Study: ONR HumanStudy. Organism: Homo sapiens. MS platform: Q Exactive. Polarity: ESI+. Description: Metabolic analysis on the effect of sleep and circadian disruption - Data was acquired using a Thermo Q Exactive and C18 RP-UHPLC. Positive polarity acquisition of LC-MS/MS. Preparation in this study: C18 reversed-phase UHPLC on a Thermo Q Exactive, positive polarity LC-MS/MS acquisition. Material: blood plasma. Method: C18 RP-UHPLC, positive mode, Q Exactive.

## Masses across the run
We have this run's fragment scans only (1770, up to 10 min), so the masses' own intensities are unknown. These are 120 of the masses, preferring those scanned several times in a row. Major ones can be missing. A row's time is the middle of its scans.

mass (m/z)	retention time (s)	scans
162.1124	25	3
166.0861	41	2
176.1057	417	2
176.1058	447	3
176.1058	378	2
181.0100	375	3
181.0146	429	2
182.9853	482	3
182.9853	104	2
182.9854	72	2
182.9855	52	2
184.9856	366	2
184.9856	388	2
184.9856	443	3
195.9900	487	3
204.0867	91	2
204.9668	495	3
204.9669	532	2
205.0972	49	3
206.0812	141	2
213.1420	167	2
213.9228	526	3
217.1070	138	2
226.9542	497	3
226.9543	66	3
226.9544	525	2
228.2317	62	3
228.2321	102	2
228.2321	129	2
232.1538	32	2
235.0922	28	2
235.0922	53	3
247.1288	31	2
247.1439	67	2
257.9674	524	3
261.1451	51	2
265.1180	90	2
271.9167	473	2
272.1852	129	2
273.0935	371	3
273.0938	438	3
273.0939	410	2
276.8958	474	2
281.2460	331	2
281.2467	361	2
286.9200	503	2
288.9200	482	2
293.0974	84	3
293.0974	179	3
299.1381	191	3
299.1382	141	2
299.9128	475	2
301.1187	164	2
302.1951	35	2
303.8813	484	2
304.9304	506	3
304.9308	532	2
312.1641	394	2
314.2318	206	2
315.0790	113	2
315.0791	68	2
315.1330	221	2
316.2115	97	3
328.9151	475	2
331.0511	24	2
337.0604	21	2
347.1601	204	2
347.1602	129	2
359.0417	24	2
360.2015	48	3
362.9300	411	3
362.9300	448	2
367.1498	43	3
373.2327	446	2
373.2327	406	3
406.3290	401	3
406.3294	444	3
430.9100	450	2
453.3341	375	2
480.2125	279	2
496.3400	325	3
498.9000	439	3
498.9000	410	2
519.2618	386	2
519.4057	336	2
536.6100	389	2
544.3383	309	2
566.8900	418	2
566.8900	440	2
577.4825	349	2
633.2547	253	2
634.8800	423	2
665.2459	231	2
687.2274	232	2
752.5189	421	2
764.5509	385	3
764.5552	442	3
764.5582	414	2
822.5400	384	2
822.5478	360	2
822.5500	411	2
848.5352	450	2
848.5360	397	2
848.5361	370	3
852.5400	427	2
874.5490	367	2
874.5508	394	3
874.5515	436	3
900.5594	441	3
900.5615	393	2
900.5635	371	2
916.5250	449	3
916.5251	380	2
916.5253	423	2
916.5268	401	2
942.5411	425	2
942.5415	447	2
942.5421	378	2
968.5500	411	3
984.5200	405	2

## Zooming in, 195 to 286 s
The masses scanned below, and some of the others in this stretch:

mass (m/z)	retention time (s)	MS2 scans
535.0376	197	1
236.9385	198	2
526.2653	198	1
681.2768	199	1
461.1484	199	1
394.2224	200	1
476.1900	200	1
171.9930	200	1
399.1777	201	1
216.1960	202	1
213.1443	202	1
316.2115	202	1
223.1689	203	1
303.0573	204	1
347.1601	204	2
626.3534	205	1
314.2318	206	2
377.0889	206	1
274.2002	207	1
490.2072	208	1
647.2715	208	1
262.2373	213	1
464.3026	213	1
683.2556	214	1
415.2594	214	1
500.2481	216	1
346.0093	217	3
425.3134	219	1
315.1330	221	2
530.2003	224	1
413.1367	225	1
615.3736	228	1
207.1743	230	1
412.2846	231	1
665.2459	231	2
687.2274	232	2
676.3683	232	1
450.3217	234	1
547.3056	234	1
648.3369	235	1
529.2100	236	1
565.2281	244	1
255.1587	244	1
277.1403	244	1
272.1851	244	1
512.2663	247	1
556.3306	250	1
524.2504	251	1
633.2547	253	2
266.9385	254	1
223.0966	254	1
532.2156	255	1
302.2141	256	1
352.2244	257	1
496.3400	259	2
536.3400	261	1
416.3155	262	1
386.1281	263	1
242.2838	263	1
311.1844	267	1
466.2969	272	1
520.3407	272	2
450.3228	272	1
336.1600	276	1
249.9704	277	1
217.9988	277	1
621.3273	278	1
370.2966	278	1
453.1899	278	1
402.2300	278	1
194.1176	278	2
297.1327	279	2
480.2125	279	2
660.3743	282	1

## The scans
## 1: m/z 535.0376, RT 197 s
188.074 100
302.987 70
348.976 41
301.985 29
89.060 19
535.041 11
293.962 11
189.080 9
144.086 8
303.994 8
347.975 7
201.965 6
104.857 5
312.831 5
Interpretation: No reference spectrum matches. Ranked ion formulas (unconfirmed): C14H21N2O16P2+ 0.14. Fragments with one fitting formula: 89.060 C4H9O2+. Possible markers: 89.060 (polyethylene glycol unit).

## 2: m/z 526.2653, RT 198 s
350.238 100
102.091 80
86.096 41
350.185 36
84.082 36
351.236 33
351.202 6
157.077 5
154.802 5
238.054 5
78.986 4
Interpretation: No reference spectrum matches. No confident formula. Fragments with one fitting formula: 86.096 C5H12N+, 84.082 C5H10N+. Possible markers: 86.096 (leucine or isoleucine immonium), 84.082 (lysine or pipecolate immonium).

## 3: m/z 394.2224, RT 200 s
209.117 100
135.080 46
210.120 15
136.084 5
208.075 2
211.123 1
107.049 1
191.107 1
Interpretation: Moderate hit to Bisphenol A bis(2,3-dihydroxypropyl) ether, CC(C)(c1ccc(OCC(O)CO)cc1)c1ccc(OCC(O)CO)cc1; C21H28O6 as [M+NH4]+. The formula is firmer than the structure.
Peak assignments:
- 107.049 C7H7O+
- 135.080 C9H11O+
- 209.117 C12H17O3+

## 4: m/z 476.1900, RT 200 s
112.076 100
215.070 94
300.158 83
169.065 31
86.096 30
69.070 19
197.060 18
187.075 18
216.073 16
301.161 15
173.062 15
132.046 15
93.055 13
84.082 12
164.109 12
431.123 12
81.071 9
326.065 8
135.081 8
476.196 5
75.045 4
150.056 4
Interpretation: Reads as metal adduct ion.

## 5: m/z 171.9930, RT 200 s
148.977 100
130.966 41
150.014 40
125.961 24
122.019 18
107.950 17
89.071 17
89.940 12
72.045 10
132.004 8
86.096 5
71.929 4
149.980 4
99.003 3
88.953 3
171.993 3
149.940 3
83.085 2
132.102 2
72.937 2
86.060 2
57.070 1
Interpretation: Reads as inorganic or metal-containing ion.

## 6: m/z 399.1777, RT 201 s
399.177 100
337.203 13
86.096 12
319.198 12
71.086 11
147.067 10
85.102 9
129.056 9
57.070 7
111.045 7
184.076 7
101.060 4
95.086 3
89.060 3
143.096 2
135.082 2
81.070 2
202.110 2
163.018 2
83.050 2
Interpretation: Comes out with scan 3, and together they fit one molecule, C21H28O6, as [M+NH4]+ there and [M+Na]+ here. From this scan alone: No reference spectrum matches. No confident formula. Fragments with one fitting formula: 101.060 C5H9O2+, 95.086 C7H11+, 89.060 C4H9O2+, 86.096 C5H12N+, 85.102 C6H13+, 83.050 C5H7O+, 81.070 C6H9+, 71.086 C5H11+, 57.070 C4H9+. Possible markers: 89.060 (polyethylene glycol unit).

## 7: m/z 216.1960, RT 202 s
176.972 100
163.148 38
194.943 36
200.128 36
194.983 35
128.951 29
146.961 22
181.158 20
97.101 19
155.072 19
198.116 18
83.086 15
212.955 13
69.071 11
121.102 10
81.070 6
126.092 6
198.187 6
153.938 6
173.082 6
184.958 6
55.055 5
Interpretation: The ion is C12H26NO2+. Some main peaks are unassigned, so the spectrum may be mixed.

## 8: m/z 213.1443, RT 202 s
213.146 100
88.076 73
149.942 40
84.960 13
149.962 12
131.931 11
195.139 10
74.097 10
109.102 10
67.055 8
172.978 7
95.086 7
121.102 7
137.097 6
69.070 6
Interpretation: Ion formula probably C10H22NaO3+. Another ion of the same compound would help confirm this. Some main peaks are unassigned, so the spectrum may be mixed.

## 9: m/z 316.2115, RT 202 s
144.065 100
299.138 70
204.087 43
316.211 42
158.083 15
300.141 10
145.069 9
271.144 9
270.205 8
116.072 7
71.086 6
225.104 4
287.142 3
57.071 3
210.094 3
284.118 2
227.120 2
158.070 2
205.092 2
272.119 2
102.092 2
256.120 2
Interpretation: The ion is C16H30NO5+. A better scan would help confirm this.
Peak assignments:
- 71.086 C5H11+
- 204.087 C8H14NO5+
- 270.205 C15H28NO3+ loss of CH2O2
- 316.211 C16H30NO5+ precursor

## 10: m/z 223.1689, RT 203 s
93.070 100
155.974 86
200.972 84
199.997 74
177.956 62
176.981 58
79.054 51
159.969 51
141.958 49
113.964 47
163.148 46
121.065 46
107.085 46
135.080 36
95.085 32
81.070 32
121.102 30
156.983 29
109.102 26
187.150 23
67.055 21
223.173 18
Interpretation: The ion is C14H23O2+. Some main peaks are unassigned, so the spectrum may be mixed.

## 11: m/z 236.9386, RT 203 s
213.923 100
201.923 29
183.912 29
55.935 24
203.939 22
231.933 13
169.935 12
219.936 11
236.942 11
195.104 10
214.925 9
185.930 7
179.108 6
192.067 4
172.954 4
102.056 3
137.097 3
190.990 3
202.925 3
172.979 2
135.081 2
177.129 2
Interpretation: Reads as inorganic or metal-containing ion.

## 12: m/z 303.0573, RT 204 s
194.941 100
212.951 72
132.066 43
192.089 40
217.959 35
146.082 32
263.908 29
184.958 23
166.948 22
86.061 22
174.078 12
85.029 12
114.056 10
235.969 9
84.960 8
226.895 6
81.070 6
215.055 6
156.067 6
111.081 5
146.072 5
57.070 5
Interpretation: Reads as inorganic or metal-containing ion. A better scan would help confirm this.

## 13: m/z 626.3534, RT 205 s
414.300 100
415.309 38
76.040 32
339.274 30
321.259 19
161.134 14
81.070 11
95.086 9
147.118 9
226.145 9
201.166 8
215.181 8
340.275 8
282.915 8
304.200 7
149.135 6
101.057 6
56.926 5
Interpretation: [M+H]+ of C32H51NO11; a weak lead is Glycochenodeoxycholic acid 3-glucuronide, CC(CCC(=O)NCC(=O)O)C1CCC2C3C(O)CC4CC(OC5OC(C(=O)O)C(O)C(O)C5O)CCC4(C)C3CCC12C or something close to it. Class: Steroids and steroid derivatives.
Peak assignments:
- 76.040 C2H6NO2+
- 81.070 C6H9+
- 95.086 C7H11+
- 226.145 C12H20NO3+
- 321.259 C24H33+
- 414.300 C26H40NO3+
- 415.309 C26H41NO3+•
Possible structures for C32H51NO11 [M+H]+ (probability):
- 0.18 Glycochenodeoxycholic acid 3-glucuronide, CC(CCC(=O)NCC(=O)O)C1CCC2C3C(O)CC4CC(OC5OC(C(=O)O)C(O)C(O)C5O)CCC4(C)C3CCC12C
- 0.04 CC(CCC(=O)NCC(=O)O)C1CCC2C3CCC4CC(OC5OC(C(=O)O)C(O)C(O)C5O)CCC4(C)C3CC(O)C12C (in silico)
- 0.78 other

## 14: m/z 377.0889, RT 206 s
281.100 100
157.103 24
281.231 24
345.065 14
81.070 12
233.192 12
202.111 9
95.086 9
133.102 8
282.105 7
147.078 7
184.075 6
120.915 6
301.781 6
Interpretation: Ion C14H18N4NaO5S+, likely [M+Na]+ of C14H18N4O5S; structure open. Another ion of the same compound would help confirm this.
Peak assignments:
- 81.070 C6H9+
- 95.086 C7H11+
- 147.078 C8H12NaO+
- 281.100 C13H14N4NaO2+ loss of CH4O3S
- 345.065 C13H14N4NaO4S+ loss of CH4O

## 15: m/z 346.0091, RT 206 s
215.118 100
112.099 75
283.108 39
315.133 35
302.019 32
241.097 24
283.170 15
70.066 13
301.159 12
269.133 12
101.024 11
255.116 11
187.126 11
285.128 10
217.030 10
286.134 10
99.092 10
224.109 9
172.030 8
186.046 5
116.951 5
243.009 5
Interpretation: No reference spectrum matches. No confident formula. Precursor loses CO2 to 302.019. Fragments with one fitting formula: 101.024 C4H5O3+, 99.092 C5H11N2+, 70.066 C4H8N+.

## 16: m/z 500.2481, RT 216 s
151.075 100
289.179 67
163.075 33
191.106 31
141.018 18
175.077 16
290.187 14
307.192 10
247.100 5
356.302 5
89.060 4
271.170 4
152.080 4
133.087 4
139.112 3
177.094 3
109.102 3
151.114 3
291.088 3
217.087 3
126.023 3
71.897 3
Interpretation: Ion C24H38NO10+, likely [M+NH4]+ of C24H34O10; structure open.
Peak assignments:
- 141.018 C6H5O4+
- 151.075 C9H11O2+
- 163.075 C10H11O2+
- 191.106 C12H15O2+
- 289.179 C18H25O3+
- 290.187 C18H26O3+•

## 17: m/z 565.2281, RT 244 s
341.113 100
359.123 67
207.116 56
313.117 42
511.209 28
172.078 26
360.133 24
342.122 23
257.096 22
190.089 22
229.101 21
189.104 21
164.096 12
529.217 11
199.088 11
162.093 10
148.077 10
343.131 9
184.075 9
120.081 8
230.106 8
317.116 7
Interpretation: Formula C32H31F3N2O4 ([M+H]+), rings plus double bonds: 17. No structure assigned.
Peak assignments:
- 148.077 C6H11FNO2+
- 162.093 C7H13FNO2+
- 184.075 C12H10NO+
- 189.104 C8H14FN2O2+
- 190.089 C11H11FN2+•
- 207.116 C16H15+
- 511.209 C30H30F3O4+ loss of C2H2N2

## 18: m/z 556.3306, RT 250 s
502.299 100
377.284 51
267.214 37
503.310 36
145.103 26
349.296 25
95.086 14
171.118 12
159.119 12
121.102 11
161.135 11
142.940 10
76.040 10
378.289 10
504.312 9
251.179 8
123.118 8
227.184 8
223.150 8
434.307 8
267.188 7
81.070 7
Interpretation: Ion C29H50NO7S+, likely [M+H]+ of C29H49NO7S; structure open. Class: Steroids and steroid derivatives.
Peak assignments:
- 76.040 C2H6NO2+
- 81.070 C6H9+
- 95.086 C7H11+
- 121.102 C9H13+
- 227.184 C14H27S+
- 251.179 C19H23+
- 267.214 C17H31S+
- 349.296 C19H41O5+
- 377.284 C27H37O+
- 434.307 C26H44NO2S+
- 502.299 C29H44NO4S+ loss of 3 H2O

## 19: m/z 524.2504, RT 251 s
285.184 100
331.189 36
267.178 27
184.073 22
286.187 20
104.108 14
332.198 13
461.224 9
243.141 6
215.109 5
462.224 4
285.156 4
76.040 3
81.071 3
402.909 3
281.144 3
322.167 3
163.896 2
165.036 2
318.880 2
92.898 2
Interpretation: Ion C26H38NO10+, likely [M+NH4]+ of C26H34O10; structure open.
Peak assignments:
- 285.184 C19H25O2+
- 331.189 C20H27O4+
- 332.198 C20H28O4+•

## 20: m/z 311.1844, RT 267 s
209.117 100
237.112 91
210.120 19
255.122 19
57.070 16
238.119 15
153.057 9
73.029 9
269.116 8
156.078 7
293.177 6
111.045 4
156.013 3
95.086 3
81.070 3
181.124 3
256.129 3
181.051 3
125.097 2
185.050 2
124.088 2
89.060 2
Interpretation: Ion C17H27O5+, likely [M+H]+ of C17H26O5; structure open.
Peak assignments:
- 57.070 C4H9+
- 73.029 C3H5O2+
- 209.117 C12H17O3+
- 237.112 C13H17O4+ loss of C4H10O
- 238.119 C13H18O4+•
- 255.122 C13H19O5+ loss of C4H8

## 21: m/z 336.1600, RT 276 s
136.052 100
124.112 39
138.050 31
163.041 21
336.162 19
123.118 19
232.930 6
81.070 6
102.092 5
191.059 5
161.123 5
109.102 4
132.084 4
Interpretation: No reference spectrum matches. No confident formula. Fragments with one fitting formula: 124.112 C8H14N+, 102.092 C5H12NO+, 81.070 C6H9+.

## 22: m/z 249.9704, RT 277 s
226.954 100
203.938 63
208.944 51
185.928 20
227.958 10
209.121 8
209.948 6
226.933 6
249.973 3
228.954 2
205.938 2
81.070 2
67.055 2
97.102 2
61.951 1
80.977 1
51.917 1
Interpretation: Reads as inorganic or metal-containing ion.

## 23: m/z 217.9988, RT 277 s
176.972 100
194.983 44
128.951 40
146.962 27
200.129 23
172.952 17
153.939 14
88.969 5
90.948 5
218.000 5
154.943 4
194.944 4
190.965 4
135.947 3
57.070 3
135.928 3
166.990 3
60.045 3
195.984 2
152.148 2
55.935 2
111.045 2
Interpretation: Reads as inorganic or metal-containing ion.

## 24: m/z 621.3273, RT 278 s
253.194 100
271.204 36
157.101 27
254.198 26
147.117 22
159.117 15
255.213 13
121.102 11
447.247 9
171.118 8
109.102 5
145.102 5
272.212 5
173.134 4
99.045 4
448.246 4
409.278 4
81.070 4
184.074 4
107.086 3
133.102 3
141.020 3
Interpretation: Ion formula probably C33H49O11+.
Peak assignments:
- 99.045 C5H7O2+
- 109.102 C8H13+
- 147.117 C11H15+
- 157.101 C12H13+
- 159.117 C12H15+
- 253.194 C19H25+
- 271.204 C19H27O+
- 409.278 C20H41O8+

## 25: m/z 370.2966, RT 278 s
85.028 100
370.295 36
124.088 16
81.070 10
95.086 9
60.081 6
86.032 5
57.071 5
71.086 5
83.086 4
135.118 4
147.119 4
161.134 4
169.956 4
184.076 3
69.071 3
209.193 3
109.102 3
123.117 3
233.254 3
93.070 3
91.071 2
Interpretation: Ion C21H40NO4+, likely [M]+ of C21H40NO4; structure open.
Peak assignments:
- 57.071 C4H9+
- 60.081 C3H10N+
- 71.086 C5H11+
- 81.070 C6H9+
- 83.086 C6H11+
- 85.028 C4H5O2+
- 95.086 C7H11+
- 370.295 C21H40NO4+ precursor

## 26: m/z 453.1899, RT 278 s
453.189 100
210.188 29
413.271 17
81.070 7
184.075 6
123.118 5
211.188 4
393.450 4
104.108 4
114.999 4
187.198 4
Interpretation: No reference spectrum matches. No confident formula. Fragments with one fitting formula: 104.108 C5H14NO+, 81.070 C6H9+.

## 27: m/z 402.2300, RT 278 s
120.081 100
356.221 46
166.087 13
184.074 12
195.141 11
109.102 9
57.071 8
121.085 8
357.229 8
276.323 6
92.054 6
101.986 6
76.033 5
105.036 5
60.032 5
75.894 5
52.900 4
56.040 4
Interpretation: Ion C23H32NO5+, likely [M+H]+ of C23H31NO5; structure open. Class: Carboxylic acids and derivatives.
Peak assignments:
- 57.071 C4H9+
- 109.102 C8H13+
- 120.081 C8H10N+
- 356.221 C22H30NO3+ loss of CH2O2

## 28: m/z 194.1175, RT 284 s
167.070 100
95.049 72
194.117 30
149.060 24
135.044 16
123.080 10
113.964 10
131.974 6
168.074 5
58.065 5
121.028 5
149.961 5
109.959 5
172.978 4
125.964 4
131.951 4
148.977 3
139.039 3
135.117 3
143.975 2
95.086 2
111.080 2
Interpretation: The ion is C11H16NO2+.
Peak assignments:
- 58.065 C3H8N+
- 95.049 C6H7O+ loss of C5H9NO
- 121.028 C7H5O2+ loss of C4H11N
- 123.080 C8H11O+ loss of C3H5NO
- 135.044 C8H7O2+ loss of C3H9N
- 149.060 C9H9O2+ loss of C2H7N
- 194.117 C11H16NO2+ precursor

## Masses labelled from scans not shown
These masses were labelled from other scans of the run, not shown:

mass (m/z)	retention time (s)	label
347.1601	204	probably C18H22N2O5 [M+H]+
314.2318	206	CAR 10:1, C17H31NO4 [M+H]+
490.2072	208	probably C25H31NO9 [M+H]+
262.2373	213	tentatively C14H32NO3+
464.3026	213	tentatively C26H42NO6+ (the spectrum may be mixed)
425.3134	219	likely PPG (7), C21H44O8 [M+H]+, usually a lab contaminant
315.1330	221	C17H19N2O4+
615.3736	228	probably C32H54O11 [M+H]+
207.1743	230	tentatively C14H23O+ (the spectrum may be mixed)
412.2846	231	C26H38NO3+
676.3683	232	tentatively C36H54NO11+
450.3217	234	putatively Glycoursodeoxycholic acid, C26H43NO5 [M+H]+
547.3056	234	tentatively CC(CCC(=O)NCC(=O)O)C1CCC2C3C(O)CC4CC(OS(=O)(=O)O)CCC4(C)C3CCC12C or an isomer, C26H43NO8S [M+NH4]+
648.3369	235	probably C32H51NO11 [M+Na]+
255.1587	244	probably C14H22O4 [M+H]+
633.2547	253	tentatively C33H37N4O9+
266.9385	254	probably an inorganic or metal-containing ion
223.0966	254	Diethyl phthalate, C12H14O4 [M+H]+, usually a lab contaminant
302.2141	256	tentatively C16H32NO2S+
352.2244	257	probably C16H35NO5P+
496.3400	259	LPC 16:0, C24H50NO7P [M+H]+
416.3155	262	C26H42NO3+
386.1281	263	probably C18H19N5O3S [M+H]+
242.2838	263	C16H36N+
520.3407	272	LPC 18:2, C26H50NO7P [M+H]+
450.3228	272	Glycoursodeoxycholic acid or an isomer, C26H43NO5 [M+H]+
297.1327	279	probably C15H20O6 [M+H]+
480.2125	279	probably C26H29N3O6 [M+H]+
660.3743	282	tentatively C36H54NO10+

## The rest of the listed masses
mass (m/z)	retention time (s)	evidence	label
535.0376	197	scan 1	not assigned
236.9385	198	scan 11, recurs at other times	probably an inorganic or metal-containing ion (perhaps background, or a peak's tail)
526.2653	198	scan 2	not assigned
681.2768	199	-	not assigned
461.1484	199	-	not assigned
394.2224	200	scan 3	tentatively Bisphenol A bis(2,3-dihydroxypropyl) ether or an isomer, C21H28O6 [M+NH4]+, usually a lab contaminant
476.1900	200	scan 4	probably a metal adduct ion
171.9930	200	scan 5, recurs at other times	probably an inorganic or metal-containing ion (perhaps background, or a peak's tail)
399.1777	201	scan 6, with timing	probably [M+Na]+ of the molecule that gives 394.2224 (tentatively Bisphenol A bis(2,3-dihydroxypropyl) ether or an isomer), usually a lab contaminant
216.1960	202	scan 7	probably C12H26NO2+ (the spectrum may be mixed)
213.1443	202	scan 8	tentatively C10H22NaO3+ (the spectrum may be mixed)
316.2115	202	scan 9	probably C16H30NO5+
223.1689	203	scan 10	probably C14H23O2+ (the spectrum may be mixed)
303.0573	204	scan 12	probably an inorganic or metal-containing ion
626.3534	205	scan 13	tentatively Glycochenodeoxycholic acid 3-glucuronide or an isomer, C32H51NO11 [M+H]+
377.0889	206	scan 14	probably C14H18N4O5S [M+Na]+
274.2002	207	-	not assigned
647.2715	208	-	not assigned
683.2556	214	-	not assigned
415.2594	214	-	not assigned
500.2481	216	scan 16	probably C24H34O10 [M+NH4]+
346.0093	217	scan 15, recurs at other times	not assigned (perhaps background, or a peak's tail)
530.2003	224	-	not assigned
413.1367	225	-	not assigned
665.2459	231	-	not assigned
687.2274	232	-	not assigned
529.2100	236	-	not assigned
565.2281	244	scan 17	probably C32H31F3N2O4 [M+H]+
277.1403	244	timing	probably [M+Na]+ of the molecule that gives 255.1587 (C14H22O4)
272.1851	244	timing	probably [M+NH4]+ of the molecule that gives 255.1587 (C14H22O4)
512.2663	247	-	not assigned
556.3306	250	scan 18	probably C29H49NO7S [M+H]+
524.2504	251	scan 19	probably C26H34O10 [M+NH4]+
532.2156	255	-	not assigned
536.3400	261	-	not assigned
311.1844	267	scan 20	probably C17H26O5 [M+H]+
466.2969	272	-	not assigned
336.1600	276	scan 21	not assigned
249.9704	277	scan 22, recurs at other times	probably an inorganic or metal-containing ion (perhaps background, or a peak's tail)
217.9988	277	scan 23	probably an inorganic or metal-containing ion
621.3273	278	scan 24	tentatively C33H49O11+
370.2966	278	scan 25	probably C21H40NO4 [M]+
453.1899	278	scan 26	not assigned
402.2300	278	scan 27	probably C23H31NO5 [M+H]+
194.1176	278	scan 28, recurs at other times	C11H16NO2+ (perhaps background, or a peak's tail)

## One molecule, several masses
- At 200 s, 2 masses probably come from one molecule, tentatively Bisphenol A bis(2,3-dihydroxypropyl) ether or an isomer (C21H28O6), usually a lab contaminant: 394.2224 [M+NH4]+ and 399.1777 [M+Na]+.
- At 244 s, 3 masses probably come from one molecule, C14H22O4: 255.1587 [M+H]+, 277.1403 [M+Na]+ and 272.1851 [M+NH4]+.